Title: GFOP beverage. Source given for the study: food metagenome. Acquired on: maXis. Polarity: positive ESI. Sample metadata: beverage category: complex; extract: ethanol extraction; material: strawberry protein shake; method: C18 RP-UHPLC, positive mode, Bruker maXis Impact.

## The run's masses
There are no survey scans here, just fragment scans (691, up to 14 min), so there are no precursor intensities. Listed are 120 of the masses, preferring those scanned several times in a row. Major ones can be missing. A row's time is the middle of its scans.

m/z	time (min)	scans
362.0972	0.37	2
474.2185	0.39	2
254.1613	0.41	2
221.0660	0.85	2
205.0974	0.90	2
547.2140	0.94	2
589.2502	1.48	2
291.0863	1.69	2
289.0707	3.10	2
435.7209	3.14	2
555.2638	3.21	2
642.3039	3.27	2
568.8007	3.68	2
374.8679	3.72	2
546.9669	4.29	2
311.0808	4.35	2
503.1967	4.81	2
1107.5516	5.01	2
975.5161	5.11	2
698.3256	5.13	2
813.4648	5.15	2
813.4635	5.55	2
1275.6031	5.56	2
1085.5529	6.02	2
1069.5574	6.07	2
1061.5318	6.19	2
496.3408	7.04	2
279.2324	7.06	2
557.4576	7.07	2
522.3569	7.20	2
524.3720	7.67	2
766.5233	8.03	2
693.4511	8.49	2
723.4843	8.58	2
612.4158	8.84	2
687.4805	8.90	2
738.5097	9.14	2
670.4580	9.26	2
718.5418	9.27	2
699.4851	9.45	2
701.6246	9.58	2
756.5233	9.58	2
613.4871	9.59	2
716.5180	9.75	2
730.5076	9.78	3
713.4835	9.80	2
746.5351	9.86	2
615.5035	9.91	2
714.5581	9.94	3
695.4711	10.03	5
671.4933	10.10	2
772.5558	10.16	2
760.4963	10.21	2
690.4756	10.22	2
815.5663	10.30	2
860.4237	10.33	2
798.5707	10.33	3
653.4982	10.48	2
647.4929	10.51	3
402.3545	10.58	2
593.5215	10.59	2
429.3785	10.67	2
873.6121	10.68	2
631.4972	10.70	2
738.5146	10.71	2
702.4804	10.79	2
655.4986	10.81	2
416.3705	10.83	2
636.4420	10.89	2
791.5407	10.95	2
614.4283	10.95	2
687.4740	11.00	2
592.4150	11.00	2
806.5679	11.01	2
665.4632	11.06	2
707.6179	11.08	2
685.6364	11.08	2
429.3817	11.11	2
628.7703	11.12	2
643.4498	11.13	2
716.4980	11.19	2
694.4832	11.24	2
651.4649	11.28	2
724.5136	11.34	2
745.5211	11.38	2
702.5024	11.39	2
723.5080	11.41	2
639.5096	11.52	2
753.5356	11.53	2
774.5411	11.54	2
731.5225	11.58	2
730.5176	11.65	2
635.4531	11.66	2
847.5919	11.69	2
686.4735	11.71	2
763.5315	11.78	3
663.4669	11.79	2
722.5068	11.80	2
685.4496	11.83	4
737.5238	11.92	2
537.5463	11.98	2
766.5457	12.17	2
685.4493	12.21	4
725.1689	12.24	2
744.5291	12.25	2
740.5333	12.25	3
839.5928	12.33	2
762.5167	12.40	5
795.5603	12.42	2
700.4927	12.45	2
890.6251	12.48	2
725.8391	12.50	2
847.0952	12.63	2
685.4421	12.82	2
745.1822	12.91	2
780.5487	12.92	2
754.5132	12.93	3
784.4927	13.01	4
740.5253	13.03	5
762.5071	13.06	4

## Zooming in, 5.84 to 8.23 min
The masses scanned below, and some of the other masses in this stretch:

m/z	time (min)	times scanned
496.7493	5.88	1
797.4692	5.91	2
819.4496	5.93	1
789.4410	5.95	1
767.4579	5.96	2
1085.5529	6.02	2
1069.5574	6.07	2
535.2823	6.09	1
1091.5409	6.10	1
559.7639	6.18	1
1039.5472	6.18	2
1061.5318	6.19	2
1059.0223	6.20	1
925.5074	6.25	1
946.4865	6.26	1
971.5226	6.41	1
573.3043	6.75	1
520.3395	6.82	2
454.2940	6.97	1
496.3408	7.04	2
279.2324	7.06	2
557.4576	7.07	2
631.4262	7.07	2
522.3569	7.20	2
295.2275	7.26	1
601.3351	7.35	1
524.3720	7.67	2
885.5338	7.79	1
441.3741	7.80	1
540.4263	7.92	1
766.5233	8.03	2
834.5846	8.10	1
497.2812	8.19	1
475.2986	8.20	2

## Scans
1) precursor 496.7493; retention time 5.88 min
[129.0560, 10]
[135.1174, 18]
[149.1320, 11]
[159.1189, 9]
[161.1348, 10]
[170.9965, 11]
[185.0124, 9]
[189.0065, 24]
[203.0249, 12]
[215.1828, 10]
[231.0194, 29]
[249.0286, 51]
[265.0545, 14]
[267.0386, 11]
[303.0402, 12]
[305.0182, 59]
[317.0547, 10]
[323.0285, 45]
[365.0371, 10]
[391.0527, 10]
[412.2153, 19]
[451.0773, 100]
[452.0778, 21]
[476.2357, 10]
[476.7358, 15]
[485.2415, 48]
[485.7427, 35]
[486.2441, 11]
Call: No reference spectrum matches. No confident formula. By mass alone: 149.1320 C11H17+, 135.1174 C10H15+.

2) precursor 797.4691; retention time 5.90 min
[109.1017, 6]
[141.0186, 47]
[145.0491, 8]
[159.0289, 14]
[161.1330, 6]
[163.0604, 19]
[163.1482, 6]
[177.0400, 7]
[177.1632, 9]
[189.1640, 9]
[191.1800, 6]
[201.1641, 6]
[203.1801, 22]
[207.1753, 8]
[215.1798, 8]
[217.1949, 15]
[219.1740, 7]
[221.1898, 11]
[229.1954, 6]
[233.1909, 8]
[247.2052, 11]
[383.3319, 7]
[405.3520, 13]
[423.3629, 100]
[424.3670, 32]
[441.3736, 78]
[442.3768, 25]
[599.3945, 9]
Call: Tentatively Soyasaponin III, CC1(C)CC(O)C2(C)CCC3(C)C(=CCC4C5(C)CCC(OC6OC(C(=O)O)C(O)C(O)C6OC6OC(CO)C(O)C(O)C6O)C(C)(CO)C5CCC43C)C2C1 or a related isomer (C42H68O14, [M+H]+). Estimated probability 0.69.
Assigned peaks: m/z 599.3945 C36H55O7+; m/z 441.3736 C30H49O2+; m/z 423.3629 C30H47O+; m/z 405.3520 C30H45+; m/z 383.3319 C27H43O+; m/z 247.2052 C17H27O+; m/z 233.1909 C16H25O+; m/z 229.1954 C17H25+; m/z 221.1898 C15H25O+; m/z 219.1740 C15H23O+; m/z 217.1949 C16H25+; m/z 215.1798 C16H23+; m/z 207.1753 C14H23O+; m/z 203.1801 C15H23+; m/z 201.1641 C15H21+; m/z 191.1800 C14H23+; m/z 189.1640 C14H21+; m/z 177.1632 C13H21+; m/z 177.0400 C6H9O6+; m/z 163.1482 C12H19+; m/z 163.0604 C6H11O5+; m/z 161.1330 C12H17+; m/z 159.0289 C6H7O5+; m/z 145.0491 C6H9O4+; m/z 141.0186 C6H5O4+; m/z 109.1017 C8H13+

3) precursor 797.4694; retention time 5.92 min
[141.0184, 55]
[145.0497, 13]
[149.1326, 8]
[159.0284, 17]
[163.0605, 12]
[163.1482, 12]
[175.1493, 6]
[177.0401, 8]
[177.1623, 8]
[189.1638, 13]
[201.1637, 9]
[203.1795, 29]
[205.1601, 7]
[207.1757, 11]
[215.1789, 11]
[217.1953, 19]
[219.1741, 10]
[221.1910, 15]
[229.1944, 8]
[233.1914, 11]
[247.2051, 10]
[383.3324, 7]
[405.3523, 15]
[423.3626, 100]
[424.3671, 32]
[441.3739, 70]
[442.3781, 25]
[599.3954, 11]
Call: Tentatively Soyasaponin III, CC1(C)CC(O)C2(C)CCC3(C)C(=CCC4C5(C)CCC(OC6OC(C(=O)O)C(O)C(O)C6OC6OC(CO)C(O)C(O)C6O)C(C)(CO)C5CCC43C)C2C1 or a related isomer (C42H68O14, [M+H]+). Estimated probability 0.69.
Assigned peaks: m/z 599.3954 C36H55O7+; m/z 441.3739 C30H49O2+; m/z 423.3626 C30H47O+; m/z 405.3523 C30H45+; m/z 383.3324 C27H43O+; m/z 247.2051 C17H27O+; m/z 233.1914 C16H25O+; m/z 229.1944 C17H25+; m/z 221.1910 C15H25O+; m/z 219.1741 C15H23O+; m/z 217.1953 C16H25+; m/z 215.1789 C16H23+; m/z 207.1757 C14H23O+; m/z 205.1601 C14H21O+; m/z 203.1795 C15H23+; m/z 201.1637 C15H21+; m/z 189.1638 C14H21+; m/z 177.0401 C6H9O6+; m/z 175.1493 C13H19+; m/z 163.1482 C12H19+; m/z 163.0605 C6H11O5+; m/z 159.0284 C6H7O5+; m/z 149.1326 C11H17+; m/z 145.0497 C6H9O4+; m/z 141.0184 C6H5O4+

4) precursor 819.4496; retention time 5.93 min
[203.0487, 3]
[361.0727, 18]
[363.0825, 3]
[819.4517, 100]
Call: Comes out with scan 2, and together they fit one molecule, C42H68O14, as [M+H]+ there and [M+Na]+ here. Tentatively Soyasaponin III, CC1(C)CC(O)C2(C)CCC3(C)C(=CCC4C5(C)CCC(OC6OC(C(=O)O)C(O)C(O)C6OC6OC(CO)C(O)C(O)C6O)C(C)(CO)C5CCC43C)C2C1 or a related isomer (C42H68O14, [M+Na]+). Estimated probability 0.51.
Assigned peaks: m/z 819.4517 precursor; m/z 361.0727 C21H13O6+

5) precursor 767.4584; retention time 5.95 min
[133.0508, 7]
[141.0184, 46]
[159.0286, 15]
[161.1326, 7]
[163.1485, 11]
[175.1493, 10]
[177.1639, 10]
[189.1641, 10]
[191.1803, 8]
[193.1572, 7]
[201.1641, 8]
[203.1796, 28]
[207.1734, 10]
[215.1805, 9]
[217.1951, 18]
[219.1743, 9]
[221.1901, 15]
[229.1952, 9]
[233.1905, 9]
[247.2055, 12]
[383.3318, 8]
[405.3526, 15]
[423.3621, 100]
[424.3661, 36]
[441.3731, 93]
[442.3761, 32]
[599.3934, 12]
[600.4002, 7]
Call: [M+H]+ of C41H66O13; probably Soyasaponin IV, CC1(C)CC(O)C2(C)CCC3(C)C(=CCC4C5(C)CCC(OC6OC(C(=O)O)C(O)C(O)C6OC6OCC(O)C(O)C6O)C(C)(CO)C5CCC43C)C2C1 or a near isomer. Estimated probability 0.85.
Candidates for C41H66O13 [M+H]+, with the chance of each: Soyasaponin IV, CC1(C)CC(O)C2(C)CCC3(C)C(=CCC4C5(C)CCC(OC6OC(C(=O)O)C(O)C(O)C6OC6OCC(O)C(O)C6O)C(C)(CO)C5CCC43C)C2C1, p=0.31; CC1(C)CC(O)C2(C)CCC3(C)C(=CCC4C5(C)CCC(OC6OC(C(=O)O)C(O)C(O)C6OC6OC(CO)C(O)C6O)C(C)(CO)C5CCC43C)C2C1, p=0.05; something else, p=0.64
Assigned peaks: m/z 599.3934 C36H55O7+; m/z 441.3731 C30H49O2+; m/z 423.3621 C30H47O+; m/z 405.3526 C30H45+; m/z 383.3318 C27H43O+; m/z 247.2055 C17H27O+; m/z 233.1905 C16H25O+; m/z 229.1952 C17H25+; m/z 221.1901 C15H25O+; m/z 219.1743 C15H23O+; m/z 217.1951 C16H25+; m/z 215.1805 C16H23+; m/z 203.1796 C15H23+; m/z 201.1641 C15H21+; m/z 191.1803 C14H23+; m/z 189.1641 C14H21+; m/z 177.1639 C13H21+; m/z 175.1493 C13H19+; m/z 163.1485 C12H19+; m/z 161.1326 C12H17+; m/z 159.0286 C6H7O5+; m/z 141.0184 C6H5O4+

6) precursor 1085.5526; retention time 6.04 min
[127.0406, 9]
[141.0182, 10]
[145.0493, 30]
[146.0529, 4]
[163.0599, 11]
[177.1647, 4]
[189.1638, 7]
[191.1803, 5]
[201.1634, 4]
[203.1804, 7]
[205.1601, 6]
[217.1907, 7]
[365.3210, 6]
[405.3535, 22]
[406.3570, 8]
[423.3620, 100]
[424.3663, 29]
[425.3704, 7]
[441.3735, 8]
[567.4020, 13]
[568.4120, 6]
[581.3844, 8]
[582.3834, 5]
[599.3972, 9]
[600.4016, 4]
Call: Tentatively CC1=C(O)C(=O)CC(OC2CC(C)(C)CC3C4=CCC5C6(C)CCC(OC7OC(C(=O)O)C(O)C(O)C7OC7OC(CO)C(O)C(O)C7OC7OC(CO)C(O)C(O)C7O)C(C)(CO)C6CCC5(C)C4(C)CCC23C)O1 or a related isomer (C54H84O22, [M+H]+). Estimated probability 0.70.
Assigned peaks: m/z 599.3972 C36H55O7+; m/z 441.3735 C30H49O2+; m/z 423.3620 C30H47O+; m/z 405.3535 C30H45+; m/z 365.3210 C27H41+; m/z 205.1601 C14H21O+; m/z 203.1804 C15H23+; m/z 201.1634 C15H21+; m/z 191.1803 C14H23+; m/z 189.1638 C14H21+; m/z 177.1647 C13H21+; m/z 163.0599 C6H11O5+; m/z 145.0493 C6H9O4+; m/z 141.0182 C6H5O4+

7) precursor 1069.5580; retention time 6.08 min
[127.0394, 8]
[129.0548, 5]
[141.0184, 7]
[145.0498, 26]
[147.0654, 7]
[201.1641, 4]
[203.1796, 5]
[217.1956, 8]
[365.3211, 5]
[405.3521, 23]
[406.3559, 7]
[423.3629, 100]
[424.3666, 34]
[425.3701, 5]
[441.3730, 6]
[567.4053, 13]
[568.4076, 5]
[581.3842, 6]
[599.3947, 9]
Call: [M+H]+ of C54H84O21; probably Soyasaponin bg, CC1=C(O)C(=O)CC(OC2CC(C)(C)CC3C4=CCC5C6(C)CCC(OC7OC(C(=O)O)C(O)C(O)C7OC7OC(CO)C(O)C(O)C7OC7OC(C)C(O)C(O)C7O)C(C)(CO)C6CCC5(C)C4(C)CCC23C)O1 or a near isomer. Estimated probability 0.72.
Assigned peaks: m/z 599.3947 C36H55O7+; m/z 441.3730 C30H49O2+; m/z 423.3629 C30H47O+; m/z 405.3521 C30H45+; m/z 365.3211 C27H41+; m/z 217.1956 C16H25+; m/z 203.1796 C15H23+; m/z 201.1641 C15H21+; m/z 147.0654 C6H11O4+; m/z 145.0498 C6H9O4+; m/z 141.0184 C6H5O4+; m/z 129.0548 C6H9O3+; m/z 127.0394 C6H7O3+

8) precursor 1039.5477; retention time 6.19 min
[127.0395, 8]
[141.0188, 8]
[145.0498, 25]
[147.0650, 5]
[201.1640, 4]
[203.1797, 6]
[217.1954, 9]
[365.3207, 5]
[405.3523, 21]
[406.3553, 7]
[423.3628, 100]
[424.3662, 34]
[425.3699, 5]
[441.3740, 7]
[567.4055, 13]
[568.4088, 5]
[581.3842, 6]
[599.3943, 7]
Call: [M+H]+ of C53H82O20; probably 3-Rha(1-2)Ara(1-2)GluA-22-DDMP Soyasaponenol B (NMR), CC1=C(O)C(=O)CC(OC2CC(C)(C)CC3C4=CCC5C6(C)CCC(OC7OC(C(=O)O)C(O)C(O)C7OC7OCC(O)C(O)C7OC7OC(C)C(O)C(O)C7O)C(C)(CO)C6CCC5(C)C4(C)CCC23C)O1 or a near isomer. Estimated probability 0.80. Likely class: Organooxygen compounds.
Assigned peaks: m/z 599.3943 C36H55O7+; m/z 581.3842 C36H53O6+; m/z 441.3740 C30H49O2+; m/z 423.3628 C30H47O+; m/z 405.3523 C30H45+; m/z 365.3207 C27H41+; m/z 217.1954 C16H25+; m/z 203.1797 C15H23+; m/z 201.1640 C15H21+; m/z 147.0650 C6H11O4+; m/z 145.0498 C6H9O4+; m/z 141.0188 C6H5O4+; m/z 127.0395 C6H7O3+

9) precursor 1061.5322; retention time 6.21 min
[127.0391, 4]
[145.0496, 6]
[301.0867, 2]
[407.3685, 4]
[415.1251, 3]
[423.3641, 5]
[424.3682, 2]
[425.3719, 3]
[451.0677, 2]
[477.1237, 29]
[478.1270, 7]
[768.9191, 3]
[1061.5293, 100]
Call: Comes out with scan 8, and together they fit one molecule, C53H82O20, as [M+H]+ there and [M+Na]+ here. Tentatively 3-Rha(1-2)Ara(1-2)GluA-22-DDMP Soyasaponenol B (NMR), CC1=C(O)C(=O)CC(OC2CC(C)(C)CC3C4=CCC5C6(C)CCC(OC7OC(C(=O)O)C(O)C(O)C7OC7OCC(O)C(O)C7OC7OC(C)C(O)C(O)C7O)C(C)(CO)C6CCC5(C)C4(C)CCC23C)O1 or a related isomer (C53H82O20, [M+Na]+). Estimated probability 0.58. Likely class: Organooxygen compounds.
Candidates for C53H82O20 [M+Na]+, with the chance of each: 3-Rha(1-2)Ara(1-2)GluA-22-DDMP Soyasaponenol B (NMR), CC1=C(O)C(=O)CC(OC2CC(C)(C)CC3C4=CCC5C6(C)CCC(OC7OC(C(=O)O)C(O)C(O)C7OC7OCC(O)C(O)C7OC7OC(C)C(O)C(O)C7O)C(C)(CO)C6CCC5(C)C4(C)CCC23C)O1, p=0.42; something else, p=0.58
Assigned peaks: m/z 1061.5293 precursor; m/z 451.0677 C23H15O10+; m/z 423.3641 C30H47O+; m/z 415.1251 C18H23O11+; m/z 407.3685 C30H47+; m/z 301.0867 C20H13O3+; m/z 145.0496 C6H9O4+; m/z 127.0391 C6H7O3+

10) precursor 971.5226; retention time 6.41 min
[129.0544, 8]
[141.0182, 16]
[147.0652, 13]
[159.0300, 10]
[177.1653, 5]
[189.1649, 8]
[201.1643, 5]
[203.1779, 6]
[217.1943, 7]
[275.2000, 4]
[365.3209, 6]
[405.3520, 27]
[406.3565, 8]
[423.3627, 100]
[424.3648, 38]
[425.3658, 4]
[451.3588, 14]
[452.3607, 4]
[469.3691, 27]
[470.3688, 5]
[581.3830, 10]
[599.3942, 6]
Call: Ion C49H79O19+, likely [M+H]+ of C49H78O19; structure open. Estimated probability 0.95.
Assigned peaks: m/z 599.3942 C36H55O7+; m/z 581.3830 C36H53O6+; m/z 469.3691 C31H49O3+; m/z 451.3588 C31H47O2+; m/z 423.3627 C30H47O+; m/z 405.3520 C30H45+; m/z 365.3209 C27H41+; m/z 275.2000 C18H27O2+; m/z 201.1643 C15H21+; m/z 189.1649 C14H21+; m/z 159.0300 C6H7O5+; m/z 147.0652 C6H11O4+; m/z 141.0182 C6H5O4+; m/z 129.0544 C6H9O3+

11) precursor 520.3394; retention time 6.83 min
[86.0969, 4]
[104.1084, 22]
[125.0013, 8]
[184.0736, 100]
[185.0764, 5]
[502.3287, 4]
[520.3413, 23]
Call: Fragments are those of a lysophosphatidylcholine. Mass fits LPC 18:2, C26H50NO7P, as [M+H]+.
Assigned peaks: m/z 520.3413 precursor; m/z 502.3287 C26H49NO6P+; m/z 184.0736 C5H15NO4P+; m/z 86.0969 C5H12N+

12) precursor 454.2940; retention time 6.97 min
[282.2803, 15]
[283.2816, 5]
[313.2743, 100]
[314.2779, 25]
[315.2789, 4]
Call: [M+H]+ of LPE 16:0, C21H44NO7P (rule-based lipid annotation). The spectrum gives chain length, not branching or attachment site.
Assigned peaks: m/z 313.2743 C19H37O3+; m/z 282.2803 C18H36NO+

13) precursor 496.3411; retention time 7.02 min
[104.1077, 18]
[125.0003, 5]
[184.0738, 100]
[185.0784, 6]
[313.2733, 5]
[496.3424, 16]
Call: [M+H]+ of LPC 16:0, C24H50NO7P (rule-based lipid annotation). The spectrum gives chain length, not branching or attachment site.
Assigned peaks: m/z 496.3424 precursor; m/z 313.2733 C19H37O3+; m/z 184.0738 C5H15NO4P+; m/z 125.0003 C2H6O4P+; m/z 104.1077 C5H14NO+

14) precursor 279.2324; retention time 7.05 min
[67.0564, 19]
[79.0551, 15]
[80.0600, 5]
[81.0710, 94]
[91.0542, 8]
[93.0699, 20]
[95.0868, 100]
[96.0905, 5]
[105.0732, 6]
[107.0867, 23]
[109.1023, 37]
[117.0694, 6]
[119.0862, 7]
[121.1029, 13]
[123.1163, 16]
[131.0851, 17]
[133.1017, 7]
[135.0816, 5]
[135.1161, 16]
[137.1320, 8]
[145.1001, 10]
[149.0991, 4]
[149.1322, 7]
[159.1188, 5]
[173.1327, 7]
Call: Best ion formula, uncertain: C18H31O2+. May be an in-source fragment. Estimated probability 0.58.
Assigned peaks: m/z 149.1322 C11H17+; m/z 137.1320 C10H17+; m/z 135.0816 C9H11O+; m/z 133.1017 C10H13+; m/z 131.0851 C10H11+; m/z 123.1163 C9H15+; m/z 119.0862 C9H11+; m/z 117.0694 C9H9+; m/z 109.1023 C8H13+; m/z 107.0867 C8H11+; m/z 93.0699 C7H9+; m/z 91.0542 C7H7+; m/z 81.0710 C6H9+; m/z 79.0551 C6H7+

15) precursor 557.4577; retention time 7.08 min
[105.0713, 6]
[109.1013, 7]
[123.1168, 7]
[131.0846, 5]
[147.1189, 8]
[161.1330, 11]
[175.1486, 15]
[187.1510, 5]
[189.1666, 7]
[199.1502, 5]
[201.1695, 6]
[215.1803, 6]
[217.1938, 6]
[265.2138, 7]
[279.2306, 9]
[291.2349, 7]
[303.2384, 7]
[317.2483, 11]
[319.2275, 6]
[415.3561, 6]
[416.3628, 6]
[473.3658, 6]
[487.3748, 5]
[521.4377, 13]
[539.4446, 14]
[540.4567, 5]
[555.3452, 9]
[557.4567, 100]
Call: Composition C36H61O4+; not identified further.

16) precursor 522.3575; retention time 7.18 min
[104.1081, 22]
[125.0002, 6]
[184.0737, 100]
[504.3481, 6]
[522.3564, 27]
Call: Lipid: LPC 18:1 (C26H52NO7P, [M+H]+).
Assigned peaks: m/z 522.3564 precursor; m/z 504.3481 C26H51NO6P+; m/z 184.0737 C5H15NO4P+; m/z 125.0002 C2H6O4P+; m/z 104.1081 C5H14NO+

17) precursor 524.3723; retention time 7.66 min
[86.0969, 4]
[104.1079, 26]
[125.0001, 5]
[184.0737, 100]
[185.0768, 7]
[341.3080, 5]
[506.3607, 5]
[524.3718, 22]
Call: lysophosphatidylcholine; LPC 18:0; C26H54NO7P; [M+H]+.
Assigned peaks: m/z 524.3718 precursor; m/z 506.3607 C26H53NO6P+; m/z 184.0737 C5H15NO4P+; m/z 125.0001 C2H6O4P+; m/z 104.1079 C5H14NO+; m/z 86.0969 C5H12N+

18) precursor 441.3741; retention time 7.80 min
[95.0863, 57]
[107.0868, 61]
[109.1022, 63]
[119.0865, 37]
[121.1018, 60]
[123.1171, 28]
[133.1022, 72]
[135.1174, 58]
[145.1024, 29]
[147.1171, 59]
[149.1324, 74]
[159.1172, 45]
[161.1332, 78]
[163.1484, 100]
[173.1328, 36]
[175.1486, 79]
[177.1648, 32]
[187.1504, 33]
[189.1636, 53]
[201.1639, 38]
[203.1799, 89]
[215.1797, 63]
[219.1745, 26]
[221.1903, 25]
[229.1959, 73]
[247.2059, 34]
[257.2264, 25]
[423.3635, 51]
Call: C30H48O2, seen as [M+H]+. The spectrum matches Soyaspongenol C, CC1(C)C=CC2(C)CCC3(C)C(=CCC4C5(C)CCC(O)C(C)(CO)C5CCC43C)C2C1 (MSI level 2).
Assigned peaks: m/z 423.3635 C30H47O+; m/z 257.2264 C19H29+; m/z 247.2059 C17H27O+; m/z 229.1959 C17H25+; m/z 221.1903 C15H25O+; m/z 219.1745 C15H23O+; m/z 215.1797 C16H23+; m/z 203.1799 C15H23+; m/z 201.1639 C15H21+; m/z 189.1636 C14H21+; m/z 177.1648 C13H21+; m/z 175.1486 C13H19+; m/z 173.1328 C13H17+; m/z 163.1484 C12H19+; m/z 161.1332 C12H17+; m/z 159.1172 C12H15+; m/z 149.1324 C11H17+; m/z 147.1171 C11H15+; m/z 145.1024 C11H13+; m/z 135.1174 C10H15+; m/z 133.1022 C10H13+; m/z 123.1171 C9H15+; m/z 121.1018 C9H13+; m/z 119.0865 C9H11+; m/z 109.1022 C8H13+; m/z 95.0863 C7H11+

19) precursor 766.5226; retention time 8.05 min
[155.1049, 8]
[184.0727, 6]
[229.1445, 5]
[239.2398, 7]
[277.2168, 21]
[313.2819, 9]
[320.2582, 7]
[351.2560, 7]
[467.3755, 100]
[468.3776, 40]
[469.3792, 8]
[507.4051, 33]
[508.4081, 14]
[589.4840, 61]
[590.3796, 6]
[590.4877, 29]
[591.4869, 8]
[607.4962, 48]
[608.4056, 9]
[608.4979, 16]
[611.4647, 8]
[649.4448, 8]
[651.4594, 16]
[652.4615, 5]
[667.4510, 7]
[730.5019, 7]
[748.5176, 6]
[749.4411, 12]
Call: Best ion formula, uncertain: C39H77NO11P+. Estimated probability 0.55.
Assigned peaks: m/z 748.5176 C39H75NO10P+; m/z 730.5019 C39H73NO9P+; m/z 651.4594 C34H68O9P+; m/z 649.4448 C34H66O9P+; m/z 611.4647 C32H68O8P+; m/z 607.4962 C37H67O6+; m/z 589.4840 C37H65O5+; m/z 507.4051 C31H55O5+; m/z 467.3755 C28H51O5+; m/z 320.2582 C20H34NO2+; m/z 277.2168 C18H29O2+; m/z 229.1445 C12H21O4+; m/z 184.0727 C5H15NO4P+

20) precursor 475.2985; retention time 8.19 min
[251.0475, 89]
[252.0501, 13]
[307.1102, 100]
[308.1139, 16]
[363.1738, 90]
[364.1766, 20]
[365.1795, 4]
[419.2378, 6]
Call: Ion C28H44O4P+, likely [M+H]+ of C28H43O4P; structure open. Estimated probability 0.90.
Assigned peaks: m/z 419.2378 C24H36O4P+; m/z 363.1738 C20H28O4P+; m/z 307.1102 C16H20O4P+; m/z 251.0475 C12H12O4P+

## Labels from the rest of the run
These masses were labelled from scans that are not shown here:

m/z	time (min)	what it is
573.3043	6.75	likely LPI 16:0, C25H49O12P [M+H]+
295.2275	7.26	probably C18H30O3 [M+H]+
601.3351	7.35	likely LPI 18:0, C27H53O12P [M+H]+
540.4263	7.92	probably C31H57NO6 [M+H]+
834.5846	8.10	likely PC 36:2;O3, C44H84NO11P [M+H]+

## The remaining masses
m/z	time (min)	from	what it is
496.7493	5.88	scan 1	unknown
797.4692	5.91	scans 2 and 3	tentatively Soyasaponin III or an isomer, C42H68O14 [M+H]+
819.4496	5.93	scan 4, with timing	probably [M+Na]+ of the molecule that gives 797.4692 (tentatively Soyasaponin III or an isomer)
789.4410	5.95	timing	probably [M+Na]+ of the molecule that gives 767.4579 (likely Soyasaponin IV or an isomer)
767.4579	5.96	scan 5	likely Soyasaponin IV or an isomer, C41H66O13 [M+H]+
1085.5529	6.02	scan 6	tentatively CC1=C(O)C(=O)CC(OC2CC(C)(C)CC3C4=CCC5C6(C)CCC(OC7OC(C(=O)O)C(O)C(O)C7OC7OC(CO)C(O)C(O)C7OC7OC(CO)C(O)C(O)C7O)C(C)(CO)C6CCC5(C)C4(C)CCC23C)O1 or an isomer, C54H84O22 [M+H]+
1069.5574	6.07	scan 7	likely Soyasaponin bg or an isomer, C54H84O21 [M+H]+
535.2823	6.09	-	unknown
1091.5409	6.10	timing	probably [M+Na]+ of the molecule that gives 1069.5574 (likely Soyasaponin bg or an isomer)
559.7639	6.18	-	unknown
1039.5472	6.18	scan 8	likely 3-Rha(1-2)Ara(1-2)GluA-22-DDMP Soyasaponenol B (NMR) or an isomer, C53H82O20 [M+H]+
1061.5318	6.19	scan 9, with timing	probably [M+Na]+ of the molecule that gives 1039.5472 (C53H82O20)
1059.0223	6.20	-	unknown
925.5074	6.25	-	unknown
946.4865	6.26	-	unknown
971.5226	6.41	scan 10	probably C49H78O19 [M+H]+
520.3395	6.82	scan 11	LPC 18:2, C26H50NO7P [M+H]+
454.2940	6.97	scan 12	LPE 16:0, C21H44NO7P [M+H]+
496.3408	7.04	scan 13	LPC 16:0, C24H50NO7P [M+H]+
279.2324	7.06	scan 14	tentatively C18H31O2+
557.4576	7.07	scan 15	probably C36H61O4+
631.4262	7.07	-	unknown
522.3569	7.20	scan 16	LPC 18:1, C26H52NO7P [M+H]+
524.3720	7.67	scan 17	LPC 18:0, C26H54NO7P [M+H]+
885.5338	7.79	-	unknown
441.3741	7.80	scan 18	putatively Soyaspongenol C, C30H48O2 [M+H]+
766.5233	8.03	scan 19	tentatively C39H77NO11P+
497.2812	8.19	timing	probably [M+Na]+ of the molecule that gives 475.2986 (C28H43O4P)
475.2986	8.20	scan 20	probably C28H43O4P [M+H]+

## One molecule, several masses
- At 5.91 min, 2 masses probably come from one molecule, tentatively Soyasaponin III or an isomer (C42H68O14): 797.4692 [M+H]+ and 819.4496 [M+Na]+.
- At 5.96 min, 2 masses probably come from one molecule, likely Soyasaponin IV or an isomer (C41H66O13): 767.4579 [M+H]+ and 789.4410 [M+Na]+.
- At 6.07 min, 2 masses probably come from one molecule, likely Soyasaponin bg or an isomer (C54H84O21): 1069.5574 [M+H]+ and 1091.5409 [M+Na]+.
- At 6.18 min, 2 masses probably come from one molecule, likely 3-Rha(1-2)Ara(1-2)GluA-22-DDMP Soyasaponenol B (NMR) or an isomer (C53H82O20): 1039.5472 [M+H]+ and 1061.5318 [M+Na]+.
- At 8.20 min, 2 masses probably come from one molecule, C28H43O4P: 475.2986 [M+H]+ and 497.2812 [M+Na]+.